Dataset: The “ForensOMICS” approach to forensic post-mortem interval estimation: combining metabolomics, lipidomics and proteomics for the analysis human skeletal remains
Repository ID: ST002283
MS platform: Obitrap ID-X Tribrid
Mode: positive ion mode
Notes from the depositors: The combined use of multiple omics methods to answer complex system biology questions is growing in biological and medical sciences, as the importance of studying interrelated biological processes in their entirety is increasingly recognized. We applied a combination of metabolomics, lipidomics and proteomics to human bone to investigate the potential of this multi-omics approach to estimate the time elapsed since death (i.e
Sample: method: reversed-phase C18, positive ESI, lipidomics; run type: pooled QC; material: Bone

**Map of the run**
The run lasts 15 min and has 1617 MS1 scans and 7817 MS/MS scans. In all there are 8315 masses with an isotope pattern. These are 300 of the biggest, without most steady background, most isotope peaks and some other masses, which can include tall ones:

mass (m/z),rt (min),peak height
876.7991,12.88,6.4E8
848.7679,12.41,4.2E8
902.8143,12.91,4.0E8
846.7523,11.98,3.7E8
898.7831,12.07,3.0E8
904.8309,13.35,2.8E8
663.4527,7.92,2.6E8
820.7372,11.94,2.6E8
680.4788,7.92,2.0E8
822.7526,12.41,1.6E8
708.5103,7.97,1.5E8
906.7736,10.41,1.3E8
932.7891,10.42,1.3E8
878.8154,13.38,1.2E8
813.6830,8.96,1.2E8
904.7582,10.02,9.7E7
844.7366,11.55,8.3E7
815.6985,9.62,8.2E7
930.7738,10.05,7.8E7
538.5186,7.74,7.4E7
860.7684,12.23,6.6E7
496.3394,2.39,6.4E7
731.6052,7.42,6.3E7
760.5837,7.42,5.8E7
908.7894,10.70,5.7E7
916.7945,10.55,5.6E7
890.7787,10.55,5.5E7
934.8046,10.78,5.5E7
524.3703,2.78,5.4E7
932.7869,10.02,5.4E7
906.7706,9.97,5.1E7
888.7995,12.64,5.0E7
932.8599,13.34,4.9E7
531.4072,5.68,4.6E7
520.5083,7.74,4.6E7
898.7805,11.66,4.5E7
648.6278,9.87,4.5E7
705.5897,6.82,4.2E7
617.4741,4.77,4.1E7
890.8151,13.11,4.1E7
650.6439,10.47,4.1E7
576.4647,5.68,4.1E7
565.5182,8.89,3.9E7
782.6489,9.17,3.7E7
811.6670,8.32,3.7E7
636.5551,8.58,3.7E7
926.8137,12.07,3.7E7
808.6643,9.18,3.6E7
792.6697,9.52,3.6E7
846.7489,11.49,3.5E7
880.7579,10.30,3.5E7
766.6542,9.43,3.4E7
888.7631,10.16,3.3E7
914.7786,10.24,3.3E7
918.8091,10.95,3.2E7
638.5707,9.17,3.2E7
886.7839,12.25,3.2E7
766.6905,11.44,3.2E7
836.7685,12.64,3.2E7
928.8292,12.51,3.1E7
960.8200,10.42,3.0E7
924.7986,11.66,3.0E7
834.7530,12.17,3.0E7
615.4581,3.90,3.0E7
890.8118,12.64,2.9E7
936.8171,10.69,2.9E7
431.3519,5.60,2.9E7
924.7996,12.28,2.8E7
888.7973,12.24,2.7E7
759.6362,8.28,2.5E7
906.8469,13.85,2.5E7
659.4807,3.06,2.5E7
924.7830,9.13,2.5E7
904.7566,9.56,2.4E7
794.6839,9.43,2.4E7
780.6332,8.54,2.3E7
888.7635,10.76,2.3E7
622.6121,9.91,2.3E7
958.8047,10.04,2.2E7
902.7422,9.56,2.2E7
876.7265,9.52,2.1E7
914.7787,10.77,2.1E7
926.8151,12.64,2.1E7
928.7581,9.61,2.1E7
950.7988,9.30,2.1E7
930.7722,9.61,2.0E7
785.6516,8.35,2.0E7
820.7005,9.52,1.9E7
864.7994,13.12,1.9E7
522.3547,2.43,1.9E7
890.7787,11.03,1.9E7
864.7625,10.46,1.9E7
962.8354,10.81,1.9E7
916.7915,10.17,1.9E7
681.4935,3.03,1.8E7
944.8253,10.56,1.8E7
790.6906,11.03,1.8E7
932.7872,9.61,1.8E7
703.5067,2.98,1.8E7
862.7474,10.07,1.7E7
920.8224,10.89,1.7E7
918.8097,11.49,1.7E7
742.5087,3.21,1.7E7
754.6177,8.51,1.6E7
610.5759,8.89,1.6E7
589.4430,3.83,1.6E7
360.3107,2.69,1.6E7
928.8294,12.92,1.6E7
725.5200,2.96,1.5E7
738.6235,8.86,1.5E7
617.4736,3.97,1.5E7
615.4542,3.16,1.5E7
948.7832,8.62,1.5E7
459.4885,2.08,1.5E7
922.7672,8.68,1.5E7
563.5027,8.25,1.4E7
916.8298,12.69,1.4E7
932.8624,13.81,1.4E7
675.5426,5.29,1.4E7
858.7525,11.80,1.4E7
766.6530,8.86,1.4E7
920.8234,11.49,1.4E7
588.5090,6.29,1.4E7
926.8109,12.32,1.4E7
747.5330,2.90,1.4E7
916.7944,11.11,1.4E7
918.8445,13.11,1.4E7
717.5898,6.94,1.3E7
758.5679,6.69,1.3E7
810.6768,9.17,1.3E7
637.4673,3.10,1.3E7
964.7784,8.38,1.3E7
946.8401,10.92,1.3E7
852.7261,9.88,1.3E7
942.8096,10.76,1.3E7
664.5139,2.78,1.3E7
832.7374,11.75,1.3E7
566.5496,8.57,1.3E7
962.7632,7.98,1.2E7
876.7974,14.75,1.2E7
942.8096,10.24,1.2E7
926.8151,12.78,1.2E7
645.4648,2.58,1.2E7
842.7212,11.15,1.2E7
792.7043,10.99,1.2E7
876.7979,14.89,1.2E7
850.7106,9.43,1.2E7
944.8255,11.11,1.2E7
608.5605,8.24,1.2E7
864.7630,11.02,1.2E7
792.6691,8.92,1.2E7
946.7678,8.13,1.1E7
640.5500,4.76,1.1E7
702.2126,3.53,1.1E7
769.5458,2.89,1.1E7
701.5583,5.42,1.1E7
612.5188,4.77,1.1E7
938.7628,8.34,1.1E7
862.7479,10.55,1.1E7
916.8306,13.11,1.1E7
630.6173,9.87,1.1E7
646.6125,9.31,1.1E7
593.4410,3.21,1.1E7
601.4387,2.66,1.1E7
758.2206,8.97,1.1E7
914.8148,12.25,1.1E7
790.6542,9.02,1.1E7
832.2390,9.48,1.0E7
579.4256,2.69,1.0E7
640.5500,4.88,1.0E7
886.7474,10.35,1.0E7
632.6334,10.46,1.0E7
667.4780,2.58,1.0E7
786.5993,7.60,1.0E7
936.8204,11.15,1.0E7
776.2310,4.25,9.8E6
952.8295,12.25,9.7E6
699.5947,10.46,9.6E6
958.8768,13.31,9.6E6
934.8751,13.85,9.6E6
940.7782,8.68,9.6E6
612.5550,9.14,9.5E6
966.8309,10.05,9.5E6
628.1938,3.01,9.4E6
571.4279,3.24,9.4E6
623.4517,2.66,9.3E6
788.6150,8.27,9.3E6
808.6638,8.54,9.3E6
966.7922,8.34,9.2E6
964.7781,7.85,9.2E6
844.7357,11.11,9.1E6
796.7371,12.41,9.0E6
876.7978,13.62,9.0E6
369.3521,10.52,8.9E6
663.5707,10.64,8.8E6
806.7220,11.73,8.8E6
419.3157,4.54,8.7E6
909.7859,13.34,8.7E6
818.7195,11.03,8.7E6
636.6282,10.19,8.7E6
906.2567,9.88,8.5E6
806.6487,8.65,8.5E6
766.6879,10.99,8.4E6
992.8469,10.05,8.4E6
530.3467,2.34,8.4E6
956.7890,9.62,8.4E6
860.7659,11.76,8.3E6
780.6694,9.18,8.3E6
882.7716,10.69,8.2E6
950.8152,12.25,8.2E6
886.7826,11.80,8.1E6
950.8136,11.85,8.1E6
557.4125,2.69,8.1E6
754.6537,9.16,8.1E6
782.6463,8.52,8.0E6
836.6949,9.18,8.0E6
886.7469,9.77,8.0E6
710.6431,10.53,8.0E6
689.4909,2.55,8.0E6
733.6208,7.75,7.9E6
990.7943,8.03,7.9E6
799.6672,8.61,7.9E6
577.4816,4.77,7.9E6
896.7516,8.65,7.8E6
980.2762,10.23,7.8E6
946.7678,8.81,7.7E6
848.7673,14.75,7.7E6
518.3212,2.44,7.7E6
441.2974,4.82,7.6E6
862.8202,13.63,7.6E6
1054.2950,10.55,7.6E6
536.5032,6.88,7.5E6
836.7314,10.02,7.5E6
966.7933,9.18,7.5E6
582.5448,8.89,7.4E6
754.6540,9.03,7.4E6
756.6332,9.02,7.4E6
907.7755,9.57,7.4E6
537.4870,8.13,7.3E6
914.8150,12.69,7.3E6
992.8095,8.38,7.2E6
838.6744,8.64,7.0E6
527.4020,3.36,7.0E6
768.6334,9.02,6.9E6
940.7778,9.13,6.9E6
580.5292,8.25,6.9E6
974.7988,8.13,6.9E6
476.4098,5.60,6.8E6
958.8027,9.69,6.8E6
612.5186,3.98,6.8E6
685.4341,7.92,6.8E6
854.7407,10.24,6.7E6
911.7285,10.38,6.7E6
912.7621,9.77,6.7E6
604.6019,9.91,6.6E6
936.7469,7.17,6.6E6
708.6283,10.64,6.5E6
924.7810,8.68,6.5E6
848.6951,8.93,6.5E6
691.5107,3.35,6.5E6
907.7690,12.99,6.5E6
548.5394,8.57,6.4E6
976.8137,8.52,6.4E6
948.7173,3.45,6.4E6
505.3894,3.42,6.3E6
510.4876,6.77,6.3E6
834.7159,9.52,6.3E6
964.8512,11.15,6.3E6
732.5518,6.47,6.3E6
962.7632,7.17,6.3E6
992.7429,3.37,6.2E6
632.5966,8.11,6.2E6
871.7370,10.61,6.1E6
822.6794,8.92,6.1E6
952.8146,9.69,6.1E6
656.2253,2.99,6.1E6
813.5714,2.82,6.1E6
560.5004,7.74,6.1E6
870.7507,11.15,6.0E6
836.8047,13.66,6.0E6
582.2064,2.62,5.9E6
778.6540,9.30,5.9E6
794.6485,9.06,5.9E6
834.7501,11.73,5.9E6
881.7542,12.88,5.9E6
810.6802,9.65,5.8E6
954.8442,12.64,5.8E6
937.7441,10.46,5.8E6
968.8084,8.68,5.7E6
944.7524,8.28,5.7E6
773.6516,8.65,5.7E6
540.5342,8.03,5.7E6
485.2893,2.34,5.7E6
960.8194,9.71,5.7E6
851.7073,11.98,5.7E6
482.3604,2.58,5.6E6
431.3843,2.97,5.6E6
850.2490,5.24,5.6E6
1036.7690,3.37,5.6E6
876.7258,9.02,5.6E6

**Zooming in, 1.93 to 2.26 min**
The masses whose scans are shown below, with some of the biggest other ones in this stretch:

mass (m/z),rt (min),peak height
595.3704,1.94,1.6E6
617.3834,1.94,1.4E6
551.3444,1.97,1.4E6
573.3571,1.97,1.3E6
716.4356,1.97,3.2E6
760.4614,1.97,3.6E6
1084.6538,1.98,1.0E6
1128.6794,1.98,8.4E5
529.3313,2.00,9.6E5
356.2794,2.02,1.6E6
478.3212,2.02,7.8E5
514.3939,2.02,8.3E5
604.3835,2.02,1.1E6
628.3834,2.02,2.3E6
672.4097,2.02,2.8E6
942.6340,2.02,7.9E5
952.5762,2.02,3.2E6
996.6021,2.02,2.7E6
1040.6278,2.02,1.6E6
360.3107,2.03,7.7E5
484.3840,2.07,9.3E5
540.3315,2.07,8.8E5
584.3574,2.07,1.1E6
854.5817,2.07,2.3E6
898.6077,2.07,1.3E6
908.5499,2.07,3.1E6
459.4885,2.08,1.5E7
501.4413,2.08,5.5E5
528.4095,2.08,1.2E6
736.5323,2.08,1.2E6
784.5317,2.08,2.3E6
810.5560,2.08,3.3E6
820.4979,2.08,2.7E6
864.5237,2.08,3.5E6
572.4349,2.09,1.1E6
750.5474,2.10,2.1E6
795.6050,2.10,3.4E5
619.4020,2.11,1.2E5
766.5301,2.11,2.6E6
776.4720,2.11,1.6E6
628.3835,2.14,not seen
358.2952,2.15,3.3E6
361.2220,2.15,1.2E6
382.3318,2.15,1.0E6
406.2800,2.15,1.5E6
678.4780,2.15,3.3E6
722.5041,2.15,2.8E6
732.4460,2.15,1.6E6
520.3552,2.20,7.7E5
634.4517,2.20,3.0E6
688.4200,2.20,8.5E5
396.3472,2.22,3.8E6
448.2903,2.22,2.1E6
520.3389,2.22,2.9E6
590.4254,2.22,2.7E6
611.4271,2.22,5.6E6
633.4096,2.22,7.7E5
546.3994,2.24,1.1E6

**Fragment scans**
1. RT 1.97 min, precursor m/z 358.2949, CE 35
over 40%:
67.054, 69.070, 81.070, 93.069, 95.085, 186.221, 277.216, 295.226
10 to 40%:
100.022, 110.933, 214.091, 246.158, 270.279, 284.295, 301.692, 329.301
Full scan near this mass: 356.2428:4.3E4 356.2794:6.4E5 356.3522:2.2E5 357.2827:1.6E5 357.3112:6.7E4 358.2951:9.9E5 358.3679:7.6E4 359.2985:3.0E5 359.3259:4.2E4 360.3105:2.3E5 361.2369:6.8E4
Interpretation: Ion formula probably C20H40NO4+.
Peak assignments:
- 67.054: C5H7+
- 69.070: C5H9+
- 81.070: C6H9+
- 93.069: C7H9+
- 95.085: C7H11+
- 186.221: C12H28N+
- 270.279: C17H36NO+ loss of C3H4O3
- 277.216: C18H29O2+
- 284.295: C18H38NO+ loss of C2H2O3
- 295.226: C18H31O3+

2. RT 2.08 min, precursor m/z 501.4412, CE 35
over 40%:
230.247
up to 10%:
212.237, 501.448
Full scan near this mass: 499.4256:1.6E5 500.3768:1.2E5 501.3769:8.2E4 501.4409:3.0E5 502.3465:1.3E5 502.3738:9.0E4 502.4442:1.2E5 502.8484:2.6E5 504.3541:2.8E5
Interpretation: Formula candidates: C32H57N2O2+, score 0.72. If right, neutral C32H56N2O2, [M+H]+. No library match.

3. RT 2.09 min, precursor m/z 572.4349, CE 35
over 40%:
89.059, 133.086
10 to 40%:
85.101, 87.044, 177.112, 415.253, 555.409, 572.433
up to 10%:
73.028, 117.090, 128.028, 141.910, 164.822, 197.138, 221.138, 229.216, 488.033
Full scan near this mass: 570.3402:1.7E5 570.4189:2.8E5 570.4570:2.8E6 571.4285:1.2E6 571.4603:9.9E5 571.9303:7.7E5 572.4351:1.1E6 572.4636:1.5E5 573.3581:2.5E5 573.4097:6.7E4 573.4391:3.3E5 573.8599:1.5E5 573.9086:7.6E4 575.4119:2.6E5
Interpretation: Likely formula C28H58O10 ([M+NH4]+, ion C28H62NO10+). Class: Organooxygen compounds.
Peak assignments:
- 73.028: C3H5O2+
- 85.101: C6H13+
- 87.044: C4H7O2+
- 89.059: C4H9O2+
- 117.090: C6H13O2+
- 133.086: C6H13O3+
- 177.112: C8H17O4+
- 221.138: C10H21O5+
- 229.216: C14H29O2+
- 415.253: C18H39O10+
- 555.409: C28H59O10+ loss of NH3
- 572.433: C28H62NO10+ (precursor)
Structure candidates for C28H58O10 [M+NH4]+, most likely first:
- CCCCCCCCCCOCCOCCOCCOCCOCCOCCOCCOCCOCCO (0.53)
- CC(C)CCCCCCCOCCOCCOCCOCCOCCOCCOCCOCCOCCO (0.04)
- something else (0.43)

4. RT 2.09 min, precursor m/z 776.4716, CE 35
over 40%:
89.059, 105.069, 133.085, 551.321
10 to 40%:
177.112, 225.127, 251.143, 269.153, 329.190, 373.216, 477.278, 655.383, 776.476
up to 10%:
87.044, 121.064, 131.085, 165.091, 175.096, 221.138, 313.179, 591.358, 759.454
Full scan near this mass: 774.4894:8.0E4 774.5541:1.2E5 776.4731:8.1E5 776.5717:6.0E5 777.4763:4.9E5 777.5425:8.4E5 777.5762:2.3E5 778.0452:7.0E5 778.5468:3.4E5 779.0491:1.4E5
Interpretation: By mass alone: 133.085 C6H13O3+, 131.085 C10H11+, 121.064 C8H9O+, 105.069 C8H9+, 89.059 C4H9O2+, 87.044 C4H7O2+. Possible markers: 133.085 (polyethylene glycol unit), 89.059 (polyethylene glycol unit). No confident formula. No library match.

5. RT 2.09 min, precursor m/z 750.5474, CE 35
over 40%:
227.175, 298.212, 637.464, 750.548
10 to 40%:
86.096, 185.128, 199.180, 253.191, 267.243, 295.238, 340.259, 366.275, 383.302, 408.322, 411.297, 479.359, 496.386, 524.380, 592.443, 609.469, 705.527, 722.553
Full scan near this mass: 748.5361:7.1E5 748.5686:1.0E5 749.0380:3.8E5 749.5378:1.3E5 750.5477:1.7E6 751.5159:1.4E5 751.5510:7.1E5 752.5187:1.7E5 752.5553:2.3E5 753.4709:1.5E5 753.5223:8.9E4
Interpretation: Likely formula C39H71N7O7 ([M+H]+, ion C39H72N7O7+). Class: Carboxylic acids and derivatives.
Peak assignments:
- 86.096: C5H12N+
- 185.128: C9H17N2O2+
- 199.180: C11H23N2O+
- 227.175: C12H23N2O2+
- 253.191: C14H25N2O2+
- 267.243: C16H31N2O+
- 295.238: C17H31N2O2+
- 298.212: C15H28N3O3+
- 705.527: C38H69N6O6+ loss of CH3NO
- 722.553: C38H72N7O6+ loss of CO
- 750.548: C39H72N7O7+ (precursor)
Structure candidates for C39H71N7O7 [M+H]+, most likely first:
- CC(C)CC1NC(=O)C(C)NC(=O)C(CC(C)C)NC(=O)C(CC(C)C)NC(=O)C(CC(C)C)NC(=O)C(CC(C)C)NC(=O)C(CC(C)C)NC1=O (in silico) (0.13)
- something else (0.87)

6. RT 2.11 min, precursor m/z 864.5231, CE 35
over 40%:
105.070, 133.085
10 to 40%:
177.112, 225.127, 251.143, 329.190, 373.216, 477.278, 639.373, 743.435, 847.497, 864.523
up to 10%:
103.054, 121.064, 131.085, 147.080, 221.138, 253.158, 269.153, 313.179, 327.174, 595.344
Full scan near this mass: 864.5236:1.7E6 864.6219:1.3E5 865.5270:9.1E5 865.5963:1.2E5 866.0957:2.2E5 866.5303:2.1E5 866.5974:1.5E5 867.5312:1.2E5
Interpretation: Losses from the precursor: NH3 to 847.497. By mass alone: 133.085 C6H13O3+, 131.085 C10H11+, 121.064 C8H9O+, 105.070 C8H9+. Possible markers: 133.085 (polyethylene glycol unit). No confident formula. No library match.

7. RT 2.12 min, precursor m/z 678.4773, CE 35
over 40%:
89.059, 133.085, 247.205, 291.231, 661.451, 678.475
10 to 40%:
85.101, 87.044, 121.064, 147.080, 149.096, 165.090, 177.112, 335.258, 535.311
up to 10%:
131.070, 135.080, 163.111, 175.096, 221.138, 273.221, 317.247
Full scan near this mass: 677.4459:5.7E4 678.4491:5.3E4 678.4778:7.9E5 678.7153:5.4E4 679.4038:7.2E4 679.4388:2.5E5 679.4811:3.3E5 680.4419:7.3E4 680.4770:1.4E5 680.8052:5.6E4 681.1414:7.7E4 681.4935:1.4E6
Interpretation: Tentatively CCCCCCCCCc1ccc(OCCOCCOCCOCCOCCOCCOCCOCCOCCOCCO)cc1 or a related isomer (C35H64O11, [M+NH4]+).
Peak assignments:
- 85.101: C6H13+
- 87.044: C4H7O2+
- 89.059: C4H9O2+
- 121.064: C8H9O+
- 131.070: C6H11O3+
- 133.085: C6H13O3+
- 135.080: C9H11O+
- 147.080: C10H11O+
- 149.096: C10H13O+
- 163.111: C11H15O+
- 165.090: C10H13O2+
- 175.096: C8H15O4+
- 177.112: C8H17O4+
- 221.138: C10H21O5+
- 247.205: C17H27O+
- 273.221: C19H29O+
- 291.231: C19H31O2+
- 317.247: C21H33O2+
- 335.258: C21H35O3+
- 535.311: C26H47O11+
- 661.451: C35H65O11+ loss of NH3
- 678.475: C35H68NO11+ (precursor)
Structure candidates for C35H64O11 [M+NH4]+, most likely first:
- CCCCCCCCCc1ccc(OCCOCCOCCOCCOCCOCCOCCOCCOCCOCCO)cc1 (0.18)
- CCCCCCC(C)(C)c1ccc(OCCOCCOCCOCCOCCOCCOCCOCCOCCOCCO)cc1 (0.14)
- CC(C)CC(C)CC(C)c1ccc(OCCOCCOCCOCCOCCOCCOCCOCCOCCOCCO)cc1 (0.06)
- something else (0.62)

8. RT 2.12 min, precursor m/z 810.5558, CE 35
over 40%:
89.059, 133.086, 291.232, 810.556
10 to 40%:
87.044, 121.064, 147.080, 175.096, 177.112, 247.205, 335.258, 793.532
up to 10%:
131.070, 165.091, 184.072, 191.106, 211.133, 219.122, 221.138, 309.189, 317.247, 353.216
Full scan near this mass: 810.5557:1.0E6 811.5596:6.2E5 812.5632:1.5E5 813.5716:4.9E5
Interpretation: Tentatively CCCCCCCCCc1ccc(OCCOCCOCCOCCOCCOCCOCCOCCOCCOCCOCCOCCOCCO)cc1 or a related isomer (C41H76O14, [M+NH4]+).
Peak assignments:
- 87.044: C4H7O2+
- 89.059: C4H9O2+
- 121.064: C8H9O+
- 131.070: C6H11O3+
- 133.086: C6H13O3+
- 147.080: C10H11O+
- 165.091: C10H13O2+
- 175.096: C8H15O4+
- 177.112: C8H17O4+
- 191.106: C12H15O2+
- 211.133: C12H19O3+
- 219.122: C10H19O5+
- 221.138: C10H21O5+
- 247.205: C17H27O+
- 291.232: C19H31O2+
- 309.189: C14H29O7+
- 317.247: C21H33O2+
- 335.258: C21H35O3+
- 353.216: C16H33O8+
- 810.556: C41H80NO14+ (precursor)
Structure candidates for C41H76O14 [M+NH4]+, most likely first:
- CCCCCCCCCc1ccc(OCCOCCOCCOCCOCCOCCOCCOCCOCCOCCOCCOCCOCCO)cc1 (0.23)
- CCCCCCC(C)(C)c1ccc(OCCOCCOCCOCCOCCOCCOCCOCCOCCOCCOCCOCCOCCO)cc1 (0.05)
- CCC(C)CCC(CC)c1ccc(OCCOCCOCCOCCOCCOCCOCCOCCOCCOCCOCCOCCOCCO)cc1 (0.05)
- CCCCCC(C)(CC)c1ccc(OCCOCCOCCOCCOCCOCCOCCOCCOCCOCCOCCOCCOCCO)cc1 (0.03)
- something else (0.64)

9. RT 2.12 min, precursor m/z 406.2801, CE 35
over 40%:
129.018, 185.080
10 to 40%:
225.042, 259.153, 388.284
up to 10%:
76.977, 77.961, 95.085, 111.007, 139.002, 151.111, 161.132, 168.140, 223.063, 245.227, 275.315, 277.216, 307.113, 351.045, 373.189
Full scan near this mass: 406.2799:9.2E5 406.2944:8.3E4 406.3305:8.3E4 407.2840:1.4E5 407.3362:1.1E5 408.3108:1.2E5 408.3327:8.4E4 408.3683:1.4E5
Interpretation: Likely formula C20H36O7 ([M+NH4]+, ion C20H40NO7+). Class: Carboxylic acids and derivatives.
Peak assignments:
- 95.085: C7H11+
- 111.007: C5H3O3+
- 129.018: C5H5O4+
- 151.111: C10H15O+
- 161.132: C12H17+
- 185.080: C9H13O4+
- 259.153: C13H23O5+
- 277.216: C18H29O2+
Structure candidates for C20H36O7 [M+NH4]+, most likely first:
- CCCCCCOC(=O)C(O)(CC(=O)OCCCC)CC(=O)OCCCC (0.28)
- CCCCCCOC(=O)CC(O)(CC(=O)OCCCC)C(=O)OCCCC (in silico) (0.15)
- tributyl 2-ethoxypropane-1,2,3-tricarboxylate, CCCCOC(=O)CC(CC(=O)OCCCC)(OCC)C(=O)OCCCC (0.04)
- something else (0.53)

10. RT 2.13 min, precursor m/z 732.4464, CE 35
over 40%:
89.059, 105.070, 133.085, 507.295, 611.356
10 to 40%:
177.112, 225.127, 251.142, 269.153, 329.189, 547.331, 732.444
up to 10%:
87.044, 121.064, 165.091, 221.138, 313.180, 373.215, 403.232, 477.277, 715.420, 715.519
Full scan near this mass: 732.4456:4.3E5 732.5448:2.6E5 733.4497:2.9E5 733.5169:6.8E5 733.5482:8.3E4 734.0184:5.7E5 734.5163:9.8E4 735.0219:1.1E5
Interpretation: By mass alone: 133.085 C6H13O3+, 121.064 C8H9O+, 105.070 C8H9+, 89.059 C4H9O2+, 87.044 C4H7O2+. Possible markers: 133.085 (polyethylene glycol unit), 89.059 (polyethylene glycol unit). No confident formula. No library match.

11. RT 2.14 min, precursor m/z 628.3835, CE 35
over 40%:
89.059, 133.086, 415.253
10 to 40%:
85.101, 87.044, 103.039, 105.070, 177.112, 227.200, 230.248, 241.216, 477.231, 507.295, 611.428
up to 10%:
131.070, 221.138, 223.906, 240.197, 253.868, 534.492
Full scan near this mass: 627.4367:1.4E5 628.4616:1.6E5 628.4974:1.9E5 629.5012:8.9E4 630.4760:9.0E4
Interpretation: Ion formula probably C36H54NO8+. This scan alone may not settle the call.
Peak assignments:
- 85.101: C6H13+
- 87.044: C4H7O2+
- 103.039: C4H7O3+
- 105.070: C8H9+
- 131.070: C6H11O3+
- 227.200: C14H27O2+
- 230.248: C14H32NO+
- 241.216: C15H29O2+
- 415.253: C21H37NO7+•
- 507.295: C28H43O8+

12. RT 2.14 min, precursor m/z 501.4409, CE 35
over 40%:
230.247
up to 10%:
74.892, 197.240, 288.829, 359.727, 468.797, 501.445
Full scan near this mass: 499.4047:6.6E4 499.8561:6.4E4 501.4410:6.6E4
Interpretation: Formula candidates: C32H57N2O2+, score 0.56. If right, neutral C32H56N2O2, [M+H]+. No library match.

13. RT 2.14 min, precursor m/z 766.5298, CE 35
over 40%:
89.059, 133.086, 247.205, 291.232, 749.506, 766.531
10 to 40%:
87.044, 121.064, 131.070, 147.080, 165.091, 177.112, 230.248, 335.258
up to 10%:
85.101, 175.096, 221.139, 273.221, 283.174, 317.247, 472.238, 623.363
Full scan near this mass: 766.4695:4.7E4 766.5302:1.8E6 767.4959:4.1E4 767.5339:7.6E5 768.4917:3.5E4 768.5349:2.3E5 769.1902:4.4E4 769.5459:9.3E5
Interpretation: Ion formula probably C39H76NO13+.
Peak assignments:
- 85.101: C6H13+
- 87.044: C4H7O2+
- 89.059: C4H9O2+
- 121.064: C8H9O+
- 131.070: C6H11O3+
- 133.086: C6H13O3+
- 147.080: C10H11O+
- 165.091: C10H13O2+
- 175.096: C8H15O4+
- 177.112: C8H17O4+
- 221.139: C10H21O5+
- 230.248: C14H32NO+
- 247.205: C17H27O+
- 273.221: C19H29O+
- 283.174: C12H27O7+
- 291.232: C19H31O2+
- 317.247: C21H33O2+
- 335.258: C21H35O3+
- 472.238: C19H38NO12+
- 623.363: C30H55O13+
- 766.531: C39H76NO13+ (precursor)
Structure candidates for C39H72O13 [M+NH4]+, most likely first:
- CCCCCCCCCc1ccc(OCCOCCOCCOCCOCCOCCOCCOCCOCCOCCOCCOCCO)cc1 (0.48)
- something else (0.52)

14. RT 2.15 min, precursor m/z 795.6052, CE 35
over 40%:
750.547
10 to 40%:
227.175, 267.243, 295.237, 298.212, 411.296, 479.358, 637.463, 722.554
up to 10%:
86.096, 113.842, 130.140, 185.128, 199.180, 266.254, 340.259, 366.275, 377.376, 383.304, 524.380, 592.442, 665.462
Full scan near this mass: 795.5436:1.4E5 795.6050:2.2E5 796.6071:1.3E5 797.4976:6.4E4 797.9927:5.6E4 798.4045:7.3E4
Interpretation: Losses from the precursor: C2H7N to 750.547. By mass alone: 86.096 C5H12N+. No confident formula. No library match.

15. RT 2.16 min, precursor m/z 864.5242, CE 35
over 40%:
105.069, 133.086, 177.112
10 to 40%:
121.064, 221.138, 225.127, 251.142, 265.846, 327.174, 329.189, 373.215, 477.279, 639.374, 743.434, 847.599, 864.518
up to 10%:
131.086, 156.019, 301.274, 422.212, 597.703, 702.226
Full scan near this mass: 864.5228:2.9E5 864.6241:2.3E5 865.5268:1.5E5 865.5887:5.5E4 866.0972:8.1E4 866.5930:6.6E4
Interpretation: By mass alone: 133.086 C6H13O3+, 121.064 C8H9O+, 105.069 C8H9+. Possible markers: 133.086 (polyethylene glycol unit). No confident formula. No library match.

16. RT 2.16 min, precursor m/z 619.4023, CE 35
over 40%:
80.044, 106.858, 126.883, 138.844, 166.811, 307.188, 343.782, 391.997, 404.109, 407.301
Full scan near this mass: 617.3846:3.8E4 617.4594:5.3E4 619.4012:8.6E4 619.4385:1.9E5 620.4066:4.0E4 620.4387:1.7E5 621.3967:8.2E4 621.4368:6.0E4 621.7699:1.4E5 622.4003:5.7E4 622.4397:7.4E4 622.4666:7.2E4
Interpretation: The ion is C30H60NaO11+. Another ion of the same compound would help confirm this. The spectrum may be mixed.

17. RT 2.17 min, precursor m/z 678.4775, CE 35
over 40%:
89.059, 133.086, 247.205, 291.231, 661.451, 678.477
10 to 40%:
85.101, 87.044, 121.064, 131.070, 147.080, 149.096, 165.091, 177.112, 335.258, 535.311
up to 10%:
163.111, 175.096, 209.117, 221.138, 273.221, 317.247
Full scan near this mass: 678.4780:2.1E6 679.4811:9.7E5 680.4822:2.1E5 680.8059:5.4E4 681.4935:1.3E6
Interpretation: Tentatively CCCCCCCCCc1ccc(OCCOCCOCCOCCOCCOCCOCCOCCOCCOCCO)cc1 or a related isomer (C35H64O11, [M+NH4]+). Class: Phenol ethers.
Peak assignments:
- 85.101: C6H13+
- 87.044: C4H7O2+
- 89.059: C4H9O2+
- 121.064: C8H9O+
- 131.070: C6H11O3+
- 133.086: C6H13O3+
- 147.080: C10H11O+
- 149.096: C10H13O+
- 163.111: C11H15O+
- 165.091: C10H13O2+
- 175.096: C8H15O4+
- 177.112: C8H17O4+
- 209.117: C12H17O3+
- 221.138: C10H21O5+
- 247.205: C17H27O+
- 273.221: C19H29O+
- 291.231: C19H31O2+
- 317.247: C21H33O2+
- 335.258: C21H35O3+
- 535.311: C26H47O11+
- 661.451: C35H65O11+ loss of NH3
- 678.477: C35H68NO11+ (precursor)
Structure candidates for C35H64O11 [M+NH4]+, most likely first:
- CCCCCCCCCc1ccc(OCCOCCOCCOCCOCCOCCOCCOCCOCCOCCO)cc1 (0.18)
- CCCCCCC(C)(C)c1ccc(OCCOCCOCCOCCOCCOCCOCCOCCOCCOCCO)cc1 (0.14)
- CC(C)CC(C)CC(C)c1ccc(OCCOCCOCCOCCOCCOCCOCCOCCOCCOCCO)cc1 (0.06)
- something else (0.62)

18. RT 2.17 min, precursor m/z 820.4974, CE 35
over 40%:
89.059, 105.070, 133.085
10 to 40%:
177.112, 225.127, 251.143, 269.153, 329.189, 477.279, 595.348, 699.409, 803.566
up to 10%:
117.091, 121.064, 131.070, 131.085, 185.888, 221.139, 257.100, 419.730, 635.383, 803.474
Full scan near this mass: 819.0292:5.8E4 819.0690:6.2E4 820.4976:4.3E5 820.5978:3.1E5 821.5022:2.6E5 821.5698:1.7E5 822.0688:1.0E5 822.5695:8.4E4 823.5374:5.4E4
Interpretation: By mass alone: 133.085 C6H13O3+, 131.085 C10H11+, 131.070 C6H11O3+, 121.064 C8H9O+, 117.091 C6H13O2+, 105.070 C8H9+, 89.059 C4H9O2+. Possible markers: 133.085 (polyethylene glycol unit), 89.059 (polyethylene glycol unit). No confident formula. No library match.

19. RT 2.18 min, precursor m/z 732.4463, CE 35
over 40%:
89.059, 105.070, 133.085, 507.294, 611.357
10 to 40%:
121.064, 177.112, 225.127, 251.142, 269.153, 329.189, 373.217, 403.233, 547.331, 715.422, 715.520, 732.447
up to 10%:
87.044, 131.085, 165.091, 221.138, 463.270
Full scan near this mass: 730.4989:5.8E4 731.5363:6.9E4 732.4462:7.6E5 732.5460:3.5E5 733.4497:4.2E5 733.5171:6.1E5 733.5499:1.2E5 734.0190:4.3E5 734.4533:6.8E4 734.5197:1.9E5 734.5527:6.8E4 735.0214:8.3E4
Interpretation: By mass alone: 165.091 C10H13O2+, 133.085 C6H13O3+, 131.085 C10H11+, 121.064 C8H9O+, 105.070 C8H9+, 89.059 C4H9O2+, 87.044 C4H7O2+. Possible markers: 133.085 (polyethylene glycol unit), 89.059 (polyethylene glycol unit). No confident formula. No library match.

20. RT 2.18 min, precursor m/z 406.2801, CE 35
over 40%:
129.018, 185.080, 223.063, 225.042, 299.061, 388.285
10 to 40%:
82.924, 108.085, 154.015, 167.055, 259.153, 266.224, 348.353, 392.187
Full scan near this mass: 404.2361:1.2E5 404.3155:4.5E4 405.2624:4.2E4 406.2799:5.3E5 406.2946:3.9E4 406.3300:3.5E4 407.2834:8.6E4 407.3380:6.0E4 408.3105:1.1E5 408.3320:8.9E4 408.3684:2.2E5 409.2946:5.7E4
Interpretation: Reads as siloxane background ion.

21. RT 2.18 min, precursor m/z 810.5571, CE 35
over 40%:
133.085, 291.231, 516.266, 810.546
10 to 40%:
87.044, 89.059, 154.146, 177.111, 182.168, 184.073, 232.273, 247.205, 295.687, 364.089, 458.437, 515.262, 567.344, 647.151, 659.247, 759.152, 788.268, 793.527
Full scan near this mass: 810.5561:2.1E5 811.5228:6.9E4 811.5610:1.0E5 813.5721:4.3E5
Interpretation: By mass alone: 133.085 C6H13O3+, 89.059 C4H9O2+, 87.044 C4H7O2+. Possible markers: 133.085 (polyethylene glycol unit), 89.059 (polyethylene glycol unit). No confident formula. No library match.

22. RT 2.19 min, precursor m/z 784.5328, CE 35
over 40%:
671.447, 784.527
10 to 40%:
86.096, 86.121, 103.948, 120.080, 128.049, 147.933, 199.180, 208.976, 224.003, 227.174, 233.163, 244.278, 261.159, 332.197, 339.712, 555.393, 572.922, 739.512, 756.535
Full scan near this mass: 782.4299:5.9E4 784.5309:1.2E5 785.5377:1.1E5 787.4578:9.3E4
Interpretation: Losses from the precursor: CO to 756.535, CH3NO to 739.512. By mass alone: 128.049 C9H6N+, 120.080 C8H10N+, 86.096 C5H12N+. Possible markers: 120.080 (phenylalanine immonium), 86.096 (leucine or isoleucine immonium). No confident formula. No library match.

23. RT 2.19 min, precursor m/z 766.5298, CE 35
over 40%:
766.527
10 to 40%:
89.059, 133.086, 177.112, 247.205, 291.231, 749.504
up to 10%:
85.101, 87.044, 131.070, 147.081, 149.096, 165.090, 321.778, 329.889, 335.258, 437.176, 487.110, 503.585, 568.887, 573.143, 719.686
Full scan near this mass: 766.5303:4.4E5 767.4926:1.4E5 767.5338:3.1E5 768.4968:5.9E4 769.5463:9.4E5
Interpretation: Ion formula probably C39H76NO13+.
Peak assignments:
- 85.101: C6H13+
- 87.044: C4H7O2+
- 89.059: C4H9O2+
- 131.070: C6H11O3+
- 133.086: C6H13O3+
- 147.081: C10H11O+
- 149.096: C10H13O+
- 165.090: C10H13O2+
- 177.112: C8H17O4+
- 247.205: C17H27O+
- 291.231: C19H31O2+
- 335.258: C21H35O3+
- 749.504: C39H73O13+ loss of NH3
- 766.527: C39H76NO13+ (precursor)
Structure candidates for C39H72O13 [M+NH4]+, most likely first:
- CCCCCCCCCc1ccc(OCCOCCOCCOCCOCCOCCOCCOCCOCCOCCOCCOCCO)cc1 (0.48)
- something else (0.52)

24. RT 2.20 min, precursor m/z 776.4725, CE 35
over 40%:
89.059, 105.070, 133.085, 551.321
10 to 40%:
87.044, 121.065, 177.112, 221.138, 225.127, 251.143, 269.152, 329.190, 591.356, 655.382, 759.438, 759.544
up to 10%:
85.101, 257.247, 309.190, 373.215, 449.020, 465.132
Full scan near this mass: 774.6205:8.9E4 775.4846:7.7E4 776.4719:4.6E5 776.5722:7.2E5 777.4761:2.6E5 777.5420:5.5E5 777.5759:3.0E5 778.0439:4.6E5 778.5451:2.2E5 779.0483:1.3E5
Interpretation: By mass alone: 133.085 C6H13O3+, 121.065 C8H9O+, 105.070 C8H9+, 89.059 C4H9O2+, 87.044 C4H7O2+, 85.101 C6H13+. Possible markers: 133.085 (polyethylene glycol unit), 89.059 (polyethylene glycol unit). No confident formula. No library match. The spectrum may be mixed.

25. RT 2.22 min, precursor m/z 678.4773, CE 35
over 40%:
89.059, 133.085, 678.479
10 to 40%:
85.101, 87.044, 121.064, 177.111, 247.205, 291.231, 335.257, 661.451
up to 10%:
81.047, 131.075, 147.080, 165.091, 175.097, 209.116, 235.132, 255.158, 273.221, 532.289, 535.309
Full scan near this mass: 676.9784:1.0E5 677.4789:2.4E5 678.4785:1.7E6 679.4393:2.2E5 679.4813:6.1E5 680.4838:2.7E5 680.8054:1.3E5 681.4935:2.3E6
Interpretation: Tentatively CCCCCCCCCc1ccc(OCCOCCOCCOCCOCCOCCOCCOCCOCCOCCO)cc1 or a related isomer (C35H64O11, [M+NH4]+).
Peak assignments:
- 85.101: C6H13+
- 87.044: C4H7O2+
- 89.059: C4H9O2+
- 121.064: C8H9O+
- 133.085: C6H13O3+
- 147.080: C10H11O+
- 165.091: C10H13O2+
- 175.097: C8H15O4+
- 177.111: C8H17O4+
- 209.116: C12H17O3+
- 235.132: C14H19O3+
- 247.205: C17H27O+
- 255.158: C14H23O4+
- 273.221: C19H29O+
- 291.231: C19H31O2+
- 335.257: C21H35O3+
- 535.309: C26H47O11+
- 661.451: C35H65O11+ loss of NH3
- 678.479: C35H68NO11+ (precursor)
Structure candidates for C35H64O11 [M+NH4]+, most likely first:
- CCCCCCCCCc1ccc(OCCOCCOCCOCCOCCOCCOCCOCCOCCOCCO)cc1 (0.17)
- CCCCCCC(C)(C)c1ccc(OCCOCCOCCOCCOCCOCCOCCOCCOCCOCCO)cc1 (0.14)
- CC(C)CC(C)CC(C)c1ccc(OCCOCCOCCOCCOCCOCCOCCOCCOCCOCCO)cc1 (0.06)
- something else (0.63)

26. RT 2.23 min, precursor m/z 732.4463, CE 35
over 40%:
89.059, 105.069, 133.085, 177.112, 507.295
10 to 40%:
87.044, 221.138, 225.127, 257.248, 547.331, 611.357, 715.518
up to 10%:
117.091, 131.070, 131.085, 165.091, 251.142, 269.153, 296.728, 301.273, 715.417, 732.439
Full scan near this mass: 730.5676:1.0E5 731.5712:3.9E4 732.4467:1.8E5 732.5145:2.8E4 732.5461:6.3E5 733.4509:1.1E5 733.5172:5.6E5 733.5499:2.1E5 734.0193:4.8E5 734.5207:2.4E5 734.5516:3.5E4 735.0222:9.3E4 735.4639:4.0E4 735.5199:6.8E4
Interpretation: By mass alone: 165.091 C10H13O2+, 133.085 C6H13O3+, 131.085 C10H11+, 131.070 C6H11O3+, 117.091 C6H13O2+, 105.069 C8H9+, 89.059 C4H9O2+, 87.044 C4H7O2+. Possible markers: 133.085 (polyethylene glycol unit), 89.059 (polyethylene glycol unit). No confident formula. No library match. The spectrum may be mixed.

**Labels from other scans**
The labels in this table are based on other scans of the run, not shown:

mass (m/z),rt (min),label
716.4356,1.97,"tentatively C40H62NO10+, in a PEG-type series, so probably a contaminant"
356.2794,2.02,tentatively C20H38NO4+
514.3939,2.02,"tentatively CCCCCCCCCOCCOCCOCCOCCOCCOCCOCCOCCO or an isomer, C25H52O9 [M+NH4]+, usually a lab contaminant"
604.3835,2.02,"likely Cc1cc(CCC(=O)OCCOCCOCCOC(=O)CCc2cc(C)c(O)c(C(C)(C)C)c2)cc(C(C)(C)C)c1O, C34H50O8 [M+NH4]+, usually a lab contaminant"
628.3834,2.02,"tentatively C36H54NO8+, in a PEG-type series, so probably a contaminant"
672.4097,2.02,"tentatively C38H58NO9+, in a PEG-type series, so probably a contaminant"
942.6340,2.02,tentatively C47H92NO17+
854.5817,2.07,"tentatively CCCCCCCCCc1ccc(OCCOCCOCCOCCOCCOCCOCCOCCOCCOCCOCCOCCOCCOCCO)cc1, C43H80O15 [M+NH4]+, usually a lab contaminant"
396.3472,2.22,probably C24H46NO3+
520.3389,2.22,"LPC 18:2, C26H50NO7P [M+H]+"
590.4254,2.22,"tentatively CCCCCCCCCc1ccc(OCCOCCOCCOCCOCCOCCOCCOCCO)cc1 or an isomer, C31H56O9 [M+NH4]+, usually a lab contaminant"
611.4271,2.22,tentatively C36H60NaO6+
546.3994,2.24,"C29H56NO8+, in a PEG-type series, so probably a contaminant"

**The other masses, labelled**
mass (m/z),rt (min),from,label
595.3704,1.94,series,"probably an ethoxylated polymer, in a series 44.026 Da apart in neutral mass"
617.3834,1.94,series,"probably an ethoxylated polymer, in a series 44.026 Da apart in neutral mass"
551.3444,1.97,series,"probably an ethoxylated polymer, in a series 44.026 Da apart in neutral mass"
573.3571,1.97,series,"probably an ethoxylated polymer, in a series 44.026 Da apart in neutral mass"
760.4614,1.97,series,"probably an ethoxylated polymer, in a series 44.026 Da apart in neutral mass"
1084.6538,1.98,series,"probably an ethoxylated polymer, in a series 44.026 Da apart in neutral mass"
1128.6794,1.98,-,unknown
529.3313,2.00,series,"probably an ethoxylated polymer, in a series 44.026 Da apart in neutral mass"
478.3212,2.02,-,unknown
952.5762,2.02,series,"probably an ethoxylated polymer, in a series 44.026 Da apart in neutral mass"
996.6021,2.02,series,"probably an ethoxylated polymer, in a series 44.026 Da apart in neutral mass"
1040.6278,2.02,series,"probably an ethoxylated polymer, in a series 44.026 Da apart in neutral mass"
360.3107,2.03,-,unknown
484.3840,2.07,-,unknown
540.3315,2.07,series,"probably an ethoxylated polymer, in a series 44.026 Da apart in neutral mass"
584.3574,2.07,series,"probably an ethoxylated polymer, in a series 44.026 Da apart in neutral mass"
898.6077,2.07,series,"probably an ethoxylated polymer, in a series 44.026 Da apart in neutral mass"
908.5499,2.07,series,"probably an ethoxylated polymer, in a series 44.026 Da apart in neutral mass"
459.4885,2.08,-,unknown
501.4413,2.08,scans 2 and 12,unknown
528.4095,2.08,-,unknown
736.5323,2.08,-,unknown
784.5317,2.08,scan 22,unknown
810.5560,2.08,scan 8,"tentatively CCCCCCCCCc1ccc(OCCOCCOCCOCCOCCOCCOCCOCCOCCOCCOCCOCCOCCO)cc1 or an isomer, C41H76O14 [M+NH4]+, usually a lab contaminant"
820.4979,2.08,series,"probably an ethoxylated polymer, in a series 44.026 Da apart in neutral mass"
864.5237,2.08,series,"probably an ethoxylated polymer, in a series 44.026 Da apart in neutral mass"
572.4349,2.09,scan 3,probably C28H58O10 [M+NH4]+
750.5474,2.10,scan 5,probably C39H71N7O7 [M+H]+
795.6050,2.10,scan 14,unknown
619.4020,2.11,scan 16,probably C30H60NaO11+ (the spectrum may be mixed)
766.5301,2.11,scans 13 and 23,"tentatively C39H76NO13+, in a PEG-type series, so probably a contaminant"
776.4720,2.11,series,"probably an ethoxylated polymer, in a series 44.026 Da apart in neutral mass"
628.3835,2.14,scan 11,"tentatively C36H54NO8+ (not in the survey scan, so doubtful)"
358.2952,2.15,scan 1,tentatively C20H40NO4+
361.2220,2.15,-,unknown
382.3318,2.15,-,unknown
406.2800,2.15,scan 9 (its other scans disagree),probably C20H36O7 [M+NH4]+
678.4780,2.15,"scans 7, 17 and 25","tentatively CCCCCCCCCc1ccc(OCCOCCOCCOCCOCCOCCOCCOCCOCCOCCO)cc1 or an isomer, C35H64O11 [M+NH4]+, usually a lab contaminant"
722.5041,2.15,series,"probably an ethoxylated polymer, in a series 44.026 Da apart in neutral mass"
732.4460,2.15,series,"probably an ethoxylated polymer, in a series 44.026 Da apart in neutral mass"
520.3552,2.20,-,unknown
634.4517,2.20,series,"probably an ethoxylated polymer, in a series 44.026 Da apart in neutral mass"
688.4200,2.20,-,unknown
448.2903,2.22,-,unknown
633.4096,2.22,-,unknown